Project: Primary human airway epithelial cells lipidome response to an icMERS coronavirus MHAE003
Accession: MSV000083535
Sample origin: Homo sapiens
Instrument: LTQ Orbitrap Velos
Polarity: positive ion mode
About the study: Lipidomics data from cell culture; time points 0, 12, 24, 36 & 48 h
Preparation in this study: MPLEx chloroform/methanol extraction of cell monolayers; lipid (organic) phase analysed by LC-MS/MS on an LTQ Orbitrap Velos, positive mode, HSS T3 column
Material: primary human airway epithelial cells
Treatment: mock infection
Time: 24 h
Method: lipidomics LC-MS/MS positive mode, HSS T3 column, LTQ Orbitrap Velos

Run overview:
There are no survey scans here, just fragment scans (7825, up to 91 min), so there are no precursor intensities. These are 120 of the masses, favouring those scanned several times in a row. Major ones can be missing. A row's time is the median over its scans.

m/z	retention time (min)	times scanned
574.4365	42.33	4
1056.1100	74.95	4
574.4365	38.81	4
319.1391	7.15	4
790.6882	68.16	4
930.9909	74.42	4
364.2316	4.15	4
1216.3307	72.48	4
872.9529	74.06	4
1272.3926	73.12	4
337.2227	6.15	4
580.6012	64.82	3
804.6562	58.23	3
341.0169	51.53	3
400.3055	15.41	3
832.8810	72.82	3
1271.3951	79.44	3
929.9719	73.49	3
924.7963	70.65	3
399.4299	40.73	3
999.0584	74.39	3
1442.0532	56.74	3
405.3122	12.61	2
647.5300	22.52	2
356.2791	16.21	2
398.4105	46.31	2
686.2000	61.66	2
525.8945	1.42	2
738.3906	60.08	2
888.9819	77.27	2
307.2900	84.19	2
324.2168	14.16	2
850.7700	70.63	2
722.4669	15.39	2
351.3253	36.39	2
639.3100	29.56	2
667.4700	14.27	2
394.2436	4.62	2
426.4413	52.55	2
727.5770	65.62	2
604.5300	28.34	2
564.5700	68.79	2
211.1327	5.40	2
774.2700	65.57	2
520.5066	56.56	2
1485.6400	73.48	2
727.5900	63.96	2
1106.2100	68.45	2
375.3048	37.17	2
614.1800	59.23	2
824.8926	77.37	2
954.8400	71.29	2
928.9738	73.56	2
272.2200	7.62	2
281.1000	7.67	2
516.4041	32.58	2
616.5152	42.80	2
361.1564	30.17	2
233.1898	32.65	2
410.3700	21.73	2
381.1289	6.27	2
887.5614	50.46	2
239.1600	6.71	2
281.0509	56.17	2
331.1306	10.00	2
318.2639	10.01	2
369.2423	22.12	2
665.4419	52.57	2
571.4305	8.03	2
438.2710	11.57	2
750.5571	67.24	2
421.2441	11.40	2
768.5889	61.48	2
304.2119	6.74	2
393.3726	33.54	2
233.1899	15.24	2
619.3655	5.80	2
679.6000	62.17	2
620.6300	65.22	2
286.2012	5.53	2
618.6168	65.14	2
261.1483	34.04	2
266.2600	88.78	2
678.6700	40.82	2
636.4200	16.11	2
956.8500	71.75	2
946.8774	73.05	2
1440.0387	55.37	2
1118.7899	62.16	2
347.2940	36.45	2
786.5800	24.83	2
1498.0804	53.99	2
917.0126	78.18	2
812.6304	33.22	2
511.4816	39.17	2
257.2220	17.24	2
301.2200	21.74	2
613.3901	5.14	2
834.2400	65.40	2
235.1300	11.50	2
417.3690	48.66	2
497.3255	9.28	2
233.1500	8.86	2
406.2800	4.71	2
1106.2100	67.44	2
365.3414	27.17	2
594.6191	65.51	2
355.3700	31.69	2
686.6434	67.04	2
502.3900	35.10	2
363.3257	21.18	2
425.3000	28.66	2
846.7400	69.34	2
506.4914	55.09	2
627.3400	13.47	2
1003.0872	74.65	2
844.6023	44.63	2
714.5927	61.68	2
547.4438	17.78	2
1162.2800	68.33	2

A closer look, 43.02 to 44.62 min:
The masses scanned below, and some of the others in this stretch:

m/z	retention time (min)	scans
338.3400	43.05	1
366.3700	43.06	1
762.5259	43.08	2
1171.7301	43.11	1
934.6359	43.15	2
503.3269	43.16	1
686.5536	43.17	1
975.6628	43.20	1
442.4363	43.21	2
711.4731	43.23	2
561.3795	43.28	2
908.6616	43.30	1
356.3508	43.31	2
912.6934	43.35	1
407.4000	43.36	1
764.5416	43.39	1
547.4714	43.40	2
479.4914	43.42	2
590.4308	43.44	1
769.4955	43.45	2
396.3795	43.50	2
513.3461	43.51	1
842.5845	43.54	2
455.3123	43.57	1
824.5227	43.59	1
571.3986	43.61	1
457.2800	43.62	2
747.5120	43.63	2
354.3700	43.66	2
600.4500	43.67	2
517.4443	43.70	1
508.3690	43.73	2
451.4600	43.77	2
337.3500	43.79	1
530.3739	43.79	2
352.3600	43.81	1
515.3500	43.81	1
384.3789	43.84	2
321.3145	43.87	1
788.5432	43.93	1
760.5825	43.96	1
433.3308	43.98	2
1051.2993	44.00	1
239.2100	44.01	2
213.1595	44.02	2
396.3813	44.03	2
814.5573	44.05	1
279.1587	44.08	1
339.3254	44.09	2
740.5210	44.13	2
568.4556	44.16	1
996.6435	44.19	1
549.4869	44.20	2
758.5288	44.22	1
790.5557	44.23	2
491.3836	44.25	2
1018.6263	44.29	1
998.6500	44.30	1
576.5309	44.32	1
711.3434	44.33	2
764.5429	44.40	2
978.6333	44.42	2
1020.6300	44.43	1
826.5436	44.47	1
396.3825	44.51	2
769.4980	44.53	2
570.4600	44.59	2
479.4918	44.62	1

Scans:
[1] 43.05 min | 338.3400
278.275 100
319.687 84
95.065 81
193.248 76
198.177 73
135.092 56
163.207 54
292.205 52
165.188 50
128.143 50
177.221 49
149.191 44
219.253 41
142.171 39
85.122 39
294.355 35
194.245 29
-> Ion formula probably C22H44NO+. This scan alone may not settle the call. Some main peaks are unassigned, so the spectrum may be mixed.

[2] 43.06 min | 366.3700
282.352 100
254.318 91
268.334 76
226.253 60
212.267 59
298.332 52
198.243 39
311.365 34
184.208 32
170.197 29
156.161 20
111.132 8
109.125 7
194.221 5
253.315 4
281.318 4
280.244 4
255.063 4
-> Ion formula probably C24H48NO+. This scan alone may not settle the call. Some main peaks are unassigned, so the spectrum may be mixed.

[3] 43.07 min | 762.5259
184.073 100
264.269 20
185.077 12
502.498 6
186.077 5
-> C40H77NO10P+; most likely C40H76NO10P as [M+H]+. No structure assigned. (p = 0.95). Likely class: Glycerophospholipids.
Peaks: m/z 184.073 C5H15NO4P+; m/z 264.269 C18H34N+; m/z 502.498 C34H64NO+

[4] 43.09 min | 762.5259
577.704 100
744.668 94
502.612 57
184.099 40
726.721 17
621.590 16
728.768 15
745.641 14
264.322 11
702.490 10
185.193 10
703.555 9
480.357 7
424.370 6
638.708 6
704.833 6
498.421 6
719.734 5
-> Ion formula probably C40H77NO10P+. Some main peaks are unassigned, so the spectrum may be mixed.

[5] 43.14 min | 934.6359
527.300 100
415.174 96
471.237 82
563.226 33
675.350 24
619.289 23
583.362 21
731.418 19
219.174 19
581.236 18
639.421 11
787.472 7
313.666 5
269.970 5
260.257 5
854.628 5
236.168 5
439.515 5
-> Tentatively CC(C)(C)c1cc(CCC(=O)OCC(CO)(COC(=O)CCc2cc(C(C)(C)C)c(O)c(C(C)(C)C)c2)COC(=O)CCc2cc(C(C)(C)C)c(O)c(C(C)(C)C)c2)cc(C(C)(C)C)c1O (C56H84O10, [M+NH4]+). (p = 0.69).
Peaks: m/z 219.174 C15H23O+; m/z 260.257 C15H34NO2+; m/z 415.174 C23H27O7+; m/z 471.237 C27H35O7+; m/z 527.300 C31H43O7+; m/z 581.236 C32H37O10+; m/z 583.362 C35H51O7+; m/z 639.421 C39H59O7+; m/z 854.628 C55H84NO6+
Ranked candidates for C56H84O10 [M+NH4]+: CC(C)(C)c1cc(CCC(=O)OCC(CO)(COC(=O)CCc2cc(C(C)(C)C)c(O)c(C(C)(C)C)c2)COC(=O)CCc2cc(C(C)(C)C)c(O)c(C(C)(C)C)c2)cc(C(C)(C)C)c1O, p=69%; something else, p=31%

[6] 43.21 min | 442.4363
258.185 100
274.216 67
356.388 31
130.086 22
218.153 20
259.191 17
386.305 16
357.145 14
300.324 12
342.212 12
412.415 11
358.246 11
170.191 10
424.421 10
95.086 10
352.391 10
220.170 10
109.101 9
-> Low-mass fragments fit 170.191 C11H24N+, 109.101 C8H13+, 95.086 C7H11+. Formula: undetermined. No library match.

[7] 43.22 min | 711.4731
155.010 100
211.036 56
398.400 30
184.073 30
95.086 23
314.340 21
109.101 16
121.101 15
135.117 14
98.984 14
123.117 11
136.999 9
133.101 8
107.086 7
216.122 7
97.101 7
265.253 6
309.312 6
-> Low-mass fragments fit 135.117 C10H15+, 133.101 C10H13+, 123.117 C9H15+, 121.101 C9H13+, 109.101 C8H13+, 107.086 C8H11+, 97.101 C7H13+, 95.086 C7H11+. Formula: undetermined. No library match.

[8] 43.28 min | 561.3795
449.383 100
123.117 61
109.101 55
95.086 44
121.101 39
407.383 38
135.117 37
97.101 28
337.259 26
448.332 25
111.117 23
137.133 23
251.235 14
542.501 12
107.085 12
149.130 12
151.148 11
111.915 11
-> Low-mass fragments fit 151.148 C11H19+, 137.133 C10H17+, 135.117 C10H15+, 123.117 C9H15+, 121.101 C9H13+, 111.117 C8H15+, 109.101 C8H13+, 107.085 C8H11+, 97.101 C7H13+, 95.086 C7H11+. Formula: undetermined. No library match.

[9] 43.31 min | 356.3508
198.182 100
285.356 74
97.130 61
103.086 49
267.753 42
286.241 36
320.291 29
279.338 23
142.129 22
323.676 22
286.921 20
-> Ion formula probably C22H46NO2+. Some main peaks are unassigned, so the spectrum may be mixed.

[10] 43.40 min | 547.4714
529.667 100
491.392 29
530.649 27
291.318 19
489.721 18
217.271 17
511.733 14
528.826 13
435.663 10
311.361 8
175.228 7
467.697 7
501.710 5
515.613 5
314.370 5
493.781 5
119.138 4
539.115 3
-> Composition C35H63O4+; not identified further. This scan alone may not settle the call.

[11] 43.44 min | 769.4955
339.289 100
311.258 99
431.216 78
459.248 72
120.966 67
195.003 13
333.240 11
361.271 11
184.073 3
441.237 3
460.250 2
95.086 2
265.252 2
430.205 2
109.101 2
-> Ion formula probably C40H75NaO10P+. Another ion of the same compound would help confirm this. (p = 0.74).
Peaks: m/z 195.003 C3H9NaO6P+; m/z 311.258 C19H35O3+; m/z 333.240 C19H34NaO3+; m/z 339.289 C21H39O3+

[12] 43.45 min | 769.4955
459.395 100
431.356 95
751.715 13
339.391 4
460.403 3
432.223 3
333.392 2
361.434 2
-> Ion formula probably C40H75NaO10P+. Another ion of the same compound would help confirm this.

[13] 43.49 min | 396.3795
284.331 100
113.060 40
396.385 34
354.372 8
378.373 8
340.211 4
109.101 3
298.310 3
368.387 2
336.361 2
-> Ion formula probably C25H50NO2+. (p = 0.69).
Peaks: m/z 113.060 C6H9O2+; m/z 284.331 C19H42N+; m/z 354.372 C23H48NO+; m/z 378.373 C25H48NO+; m/z 396.385 C25H50NO2+ (precursor)

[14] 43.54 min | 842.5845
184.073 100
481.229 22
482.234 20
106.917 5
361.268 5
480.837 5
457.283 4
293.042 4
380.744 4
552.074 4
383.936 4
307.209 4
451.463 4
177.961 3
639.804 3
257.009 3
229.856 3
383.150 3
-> Likely the lipid PS 40:3 (C46H84NO10P, [M+H]+). (p = 0.77).
Peaks: m/z 184.073 C5H15NO4P+; m/z 293.042 C10H14O8P+

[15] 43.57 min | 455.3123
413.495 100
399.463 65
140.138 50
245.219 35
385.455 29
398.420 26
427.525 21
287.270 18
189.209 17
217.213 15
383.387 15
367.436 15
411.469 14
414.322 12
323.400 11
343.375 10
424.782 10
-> Ion formula probably C27H44NaO4+. Another ion of the same compound would help confirm this.

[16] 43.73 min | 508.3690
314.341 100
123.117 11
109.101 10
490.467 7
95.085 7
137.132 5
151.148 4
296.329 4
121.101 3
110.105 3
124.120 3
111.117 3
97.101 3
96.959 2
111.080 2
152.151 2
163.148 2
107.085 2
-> Low-mass fragments fit 123.117 C9H15+, 109.101 C8H13+, 95.085 C7H11+. Formula: undetermined. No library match.

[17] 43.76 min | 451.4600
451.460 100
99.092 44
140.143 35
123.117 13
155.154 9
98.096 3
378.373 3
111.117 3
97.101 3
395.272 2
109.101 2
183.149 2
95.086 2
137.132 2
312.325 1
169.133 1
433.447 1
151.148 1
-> Ion formula probably C29H59N2O+. (p = 0.61).
Peaks: m/z 95.086 C7H11+; m/z 97.101 C7H13+; m/z 98.096 C6H12N+; m/z 99.092 C5H11N2+; m/z 109.101 C8H13+; m/z 111.117 C8H15+; m/z 123.117 C9H15+; m/z 140.143 C9H18N+; m/z 155.154 C9H19N2+; m/z 183.149 C10H19N2O+; m/z 378.373 C25H48NO+; m/z 451.460 C29H59N2O+ (precursor)
Ranked candidates for C29H58N2O [M+H]+: CCCCCCCCCCCCCCCCCCCC(=O)NC1CC(C)(C)NC(C)(C)C1 (in silico), p=16%; something else, p=84%

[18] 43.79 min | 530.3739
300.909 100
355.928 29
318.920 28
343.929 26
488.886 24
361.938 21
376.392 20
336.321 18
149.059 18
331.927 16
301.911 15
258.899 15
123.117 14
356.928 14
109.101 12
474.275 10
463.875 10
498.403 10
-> Low-mass fragments fit 123.117 C9H15+, 109.101 C8H13+. Formula: undetermined. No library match.

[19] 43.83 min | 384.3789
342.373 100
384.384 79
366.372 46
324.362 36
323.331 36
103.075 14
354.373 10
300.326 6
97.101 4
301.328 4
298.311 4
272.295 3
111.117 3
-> Ion formula probably C24H50NO2+. (p = 0.78).
Peaks: m/z 97.101 C7H13+; m/z 103.075 C5H11O2+; m/z 300.326 C19H42NO+; m/z 323.331 C22H43O+; m/z 324.362 C22H46N+; m/z 342.373 C22H48NO+; m/z 354.373 C23H48NO+; m/z 366.372 C24H48NO+; m/z 384.384 C24H50NO2+ (precursor)

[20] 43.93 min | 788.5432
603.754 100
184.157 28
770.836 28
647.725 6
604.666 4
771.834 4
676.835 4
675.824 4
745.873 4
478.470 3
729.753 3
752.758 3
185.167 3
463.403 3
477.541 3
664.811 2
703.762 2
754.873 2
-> Ion formula probably C42H79NO10P+. Some main peaks are unassigned, so the spectrum may be mixed.

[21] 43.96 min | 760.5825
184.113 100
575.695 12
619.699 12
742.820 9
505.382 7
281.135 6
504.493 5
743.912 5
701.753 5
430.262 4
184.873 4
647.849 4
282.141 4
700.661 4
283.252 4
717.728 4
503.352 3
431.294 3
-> Likely the lipid PC 34:1 (C42H82NO8P, [M+H]+). (p = 0.75).
Peaks: m/z 184.113 C13H14N+

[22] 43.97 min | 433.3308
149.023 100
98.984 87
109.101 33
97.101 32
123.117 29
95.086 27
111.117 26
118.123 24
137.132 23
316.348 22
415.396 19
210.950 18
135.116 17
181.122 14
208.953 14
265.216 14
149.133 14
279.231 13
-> Ion formula probably C27H45O4+. (p = 0.57).
Peaks: m/z 95.086 C7H11+; m/z 97.101 C7H13+; m/z 109.101 C8H13+; m/z 111.117 C8H15+; m/z 123.117 C9H15+; m/z 135.116 C10H15+; m/z 137.132 C10H17+; m/z 149.023 C8H5O3+; m/z 149.133 C11H17+; m/z 181.122 C11H17O2+; m/z 265.216 C17H29O2+; m/z 279.231 C18H31O2+

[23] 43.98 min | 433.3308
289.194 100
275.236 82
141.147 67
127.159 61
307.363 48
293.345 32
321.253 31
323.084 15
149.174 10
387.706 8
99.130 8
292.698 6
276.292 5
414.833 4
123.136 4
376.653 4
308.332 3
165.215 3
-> Ion formula probably C27H45O4+. Some main peaks are unassigned, so the spectrum may be mixed.

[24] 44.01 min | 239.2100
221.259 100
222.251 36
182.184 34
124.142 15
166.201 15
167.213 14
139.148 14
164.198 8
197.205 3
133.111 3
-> Composition C14H27N2O+; not identified further. This scan alone may not settle the call. Some main peaks are unassigned, so the spectrum may be mixed.

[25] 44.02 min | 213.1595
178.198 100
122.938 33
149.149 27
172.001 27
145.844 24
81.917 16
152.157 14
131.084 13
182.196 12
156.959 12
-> Composition C11H21N2O2+; not identified further. This scan alone may not settle the call. Some main peaks are unassigned, so the spectrum may be mixed.

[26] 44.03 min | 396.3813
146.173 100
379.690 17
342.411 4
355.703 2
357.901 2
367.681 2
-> Ion formula probably C25H50NO2+. This scan alone may not settle the call. Some main peaks are unassigned, so the spectrum may be mixed.

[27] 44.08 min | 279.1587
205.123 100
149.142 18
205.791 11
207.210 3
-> C16H23O4+; most likely C16H22O4 as [M+H]+. No structure assigned. (p = 0.74).
Peaks: m/z 205.123 C13H17O2+

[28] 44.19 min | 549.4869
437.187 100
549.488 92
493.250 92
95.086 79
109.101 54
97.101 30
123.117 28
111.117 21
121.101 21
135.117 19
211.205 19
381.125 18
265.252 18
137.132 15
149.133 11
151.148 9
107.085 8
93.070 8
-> Ion formula probably C35H65O4+. (p = 0.51).
Peaks: m/z 93.070 C7H9+; m/z 95.086 C7H11+; m/z 97.101 C7H13+; m/z 107.085 C8H11+; m/z 109.101 C8H13+; m/z 111.117 C8H15+; m/z 121.101 C9H13+; m/z 123.117 C9H15+; m/z 135.117 C10H15+; m/z 137.132 C10H17+; m/z 149.133 C11H17+; m/z 151.148 C11H19+; m/z 211.205 C14H27O+; m/z 265.252 C18H33O+; m/z 549.488 C35H65O4+ (precursor)

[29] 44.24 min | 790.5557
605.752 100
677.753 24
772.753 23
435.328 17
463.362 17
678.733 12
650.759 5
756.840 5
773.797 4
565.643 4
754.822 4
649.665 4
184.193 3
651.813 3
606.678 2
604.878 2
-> Ion formula probably C42H81NO10P+. Some main peaks are unassigned, so the spectrum may be mixed.

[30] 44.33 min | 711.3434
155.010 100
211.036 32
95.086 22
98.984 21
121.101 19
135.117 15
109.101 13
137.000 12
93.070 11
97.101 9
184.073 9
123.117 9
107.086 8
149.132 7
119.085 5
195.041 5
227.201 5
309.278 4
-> Low-mass fragments fit 149.132 C11H17+, 135.117 C10H15+, 123.117 C9H15+, 121.101 C9H13+, 119.085 C9H11+, 109.101 C8H13+, 107.086 C8H11+, 97.101 C7H13+, 95.086 C7H11+, 93.070 C7H9+. Formula: undetermined. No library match.

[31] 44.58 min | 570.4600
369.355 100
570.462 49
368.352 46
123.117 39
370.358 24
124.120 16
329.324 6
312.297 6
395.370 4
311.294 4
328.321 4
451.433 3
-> Ion formula probably C33H62NO6+. The selected precursor is its M+2 isotope peak.

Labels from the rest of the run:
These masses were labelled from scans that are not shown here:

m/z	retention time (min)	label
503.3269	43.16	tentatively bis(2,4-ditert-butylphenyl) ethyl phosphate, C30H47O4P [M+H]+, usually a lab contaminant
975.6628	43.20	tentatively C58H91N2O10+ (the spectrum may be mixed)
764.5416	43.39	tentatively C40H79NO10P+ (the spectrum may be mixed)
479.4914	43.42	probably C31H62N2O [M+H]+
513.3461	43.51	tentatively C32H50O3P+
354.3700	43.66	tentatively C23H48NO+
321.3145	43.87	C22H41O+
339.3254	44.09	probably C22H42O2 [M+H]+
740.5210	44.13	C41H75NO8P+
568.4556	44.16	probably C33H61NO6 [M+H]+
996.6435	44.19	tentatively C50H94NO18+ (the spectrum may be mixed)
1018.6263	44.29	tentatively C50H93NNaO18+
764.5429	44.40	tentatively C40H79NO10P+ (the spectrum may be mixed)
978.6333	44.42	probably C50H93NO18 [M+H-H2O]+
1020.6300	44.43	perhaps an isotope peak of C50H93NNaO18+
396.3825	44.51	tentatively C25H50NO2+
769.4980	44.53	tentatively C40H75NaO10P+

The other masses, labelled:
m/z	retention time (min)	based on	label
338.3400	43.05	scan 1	tentatively C22H44NO+ (the spectrum may be mixed)
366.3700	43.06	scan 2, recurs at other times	tentatively C24H48NO+ (the spectrum may be mixed) (perhaps background, or a peak's tail)
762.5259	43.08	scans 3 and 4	probably C40H76NO10P [M+H]+
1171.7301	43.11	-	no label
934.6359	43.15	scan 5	tentatively CC(C)(C)c1cc(CCC(=O)OCC(CO)(COC(=O)CCc2cc(C(C)(C)C)c(O)c(C(C)(C)C)c2)COC(=O)CCc2cc(C(C)(C)C)c(O)c(C(C)(C)C)c2)cc(C(C)(C)C)c1O, C56H84O10 [M+NH4]+, usually a lab contaminant
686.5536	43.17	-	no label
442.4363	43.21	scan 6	no label
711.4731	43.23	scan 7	no label
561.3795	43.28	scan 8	no label
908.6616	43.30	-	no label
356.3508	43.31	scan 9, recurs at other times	tentatively C22H46NO2+ (the spectrum may be mixed) (perhaps background, or a peak's tail)
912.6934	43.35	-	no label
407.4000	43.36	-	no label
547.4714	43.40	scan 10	probably C35H63O4+
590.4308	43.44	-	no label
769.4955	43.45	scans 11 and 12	tentatively C40H75NaO10P+
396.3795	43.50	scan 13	tentatively C25H50NO2+
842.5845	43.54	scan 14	likely PS 40:3, C46H84NO10P [M+H]+
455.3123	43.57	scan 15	tentatively C27H44NaO4+
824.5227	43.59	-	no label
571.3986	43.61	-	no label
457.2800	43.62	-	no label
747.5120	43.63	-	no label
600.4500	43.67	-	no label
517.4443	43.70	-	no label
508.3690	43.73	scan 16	no label
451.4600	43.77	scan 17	tentatively C29H59N2O+
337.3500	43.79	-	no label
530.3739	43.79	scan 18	no label
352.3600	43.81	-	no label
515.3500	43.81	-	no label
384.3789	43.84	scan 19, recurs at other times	tentatively C24H50NO2+ (perhaps background, or a peak's tail)
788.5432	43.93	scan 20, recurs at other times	tentatively C42H79NO10P+ (the spectrum may be mixed) (perhaps background, or a peak's tail)
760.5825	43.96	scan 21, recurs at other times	likely PC 34:1, C42H82NO8P [M+H]+ (perhaps background, or a peak's tail)
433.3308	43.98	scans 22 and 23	tentatively C27H45O4+
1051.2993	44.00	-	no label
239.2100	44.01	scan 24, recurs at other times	probably C14H27N2O+ (the spectrum may be mixed) (perhaps background, or a peak's tail)
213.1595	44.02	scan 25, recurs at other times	probably C11H21N2O2+ (the spectrum may be mixed) (perhaps background, or a peak's tail)
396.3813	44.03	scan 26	tentatively C25H50NO2+ (the spectrum may be mixed)
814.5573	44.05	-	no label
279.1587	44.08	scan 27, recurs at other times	probably C16H22O4 [M+H]+ (perhaps background, or a peak's tail)
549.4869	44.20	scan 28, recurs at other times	tentatively C35H65O4+ (perhaps background, or a peak's tail)
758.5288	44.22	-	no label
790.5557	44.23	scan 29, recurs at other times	tentatively C42H81NO10P+ (the spectrum may be mixed) (perhaps background, or a peak's tail)
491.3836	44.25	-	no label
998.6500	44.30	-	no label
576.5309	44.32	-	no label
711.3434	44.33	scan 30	no label
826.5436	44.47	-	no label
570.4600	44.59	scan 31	perhaps an isotope peak of C33H62NO6+
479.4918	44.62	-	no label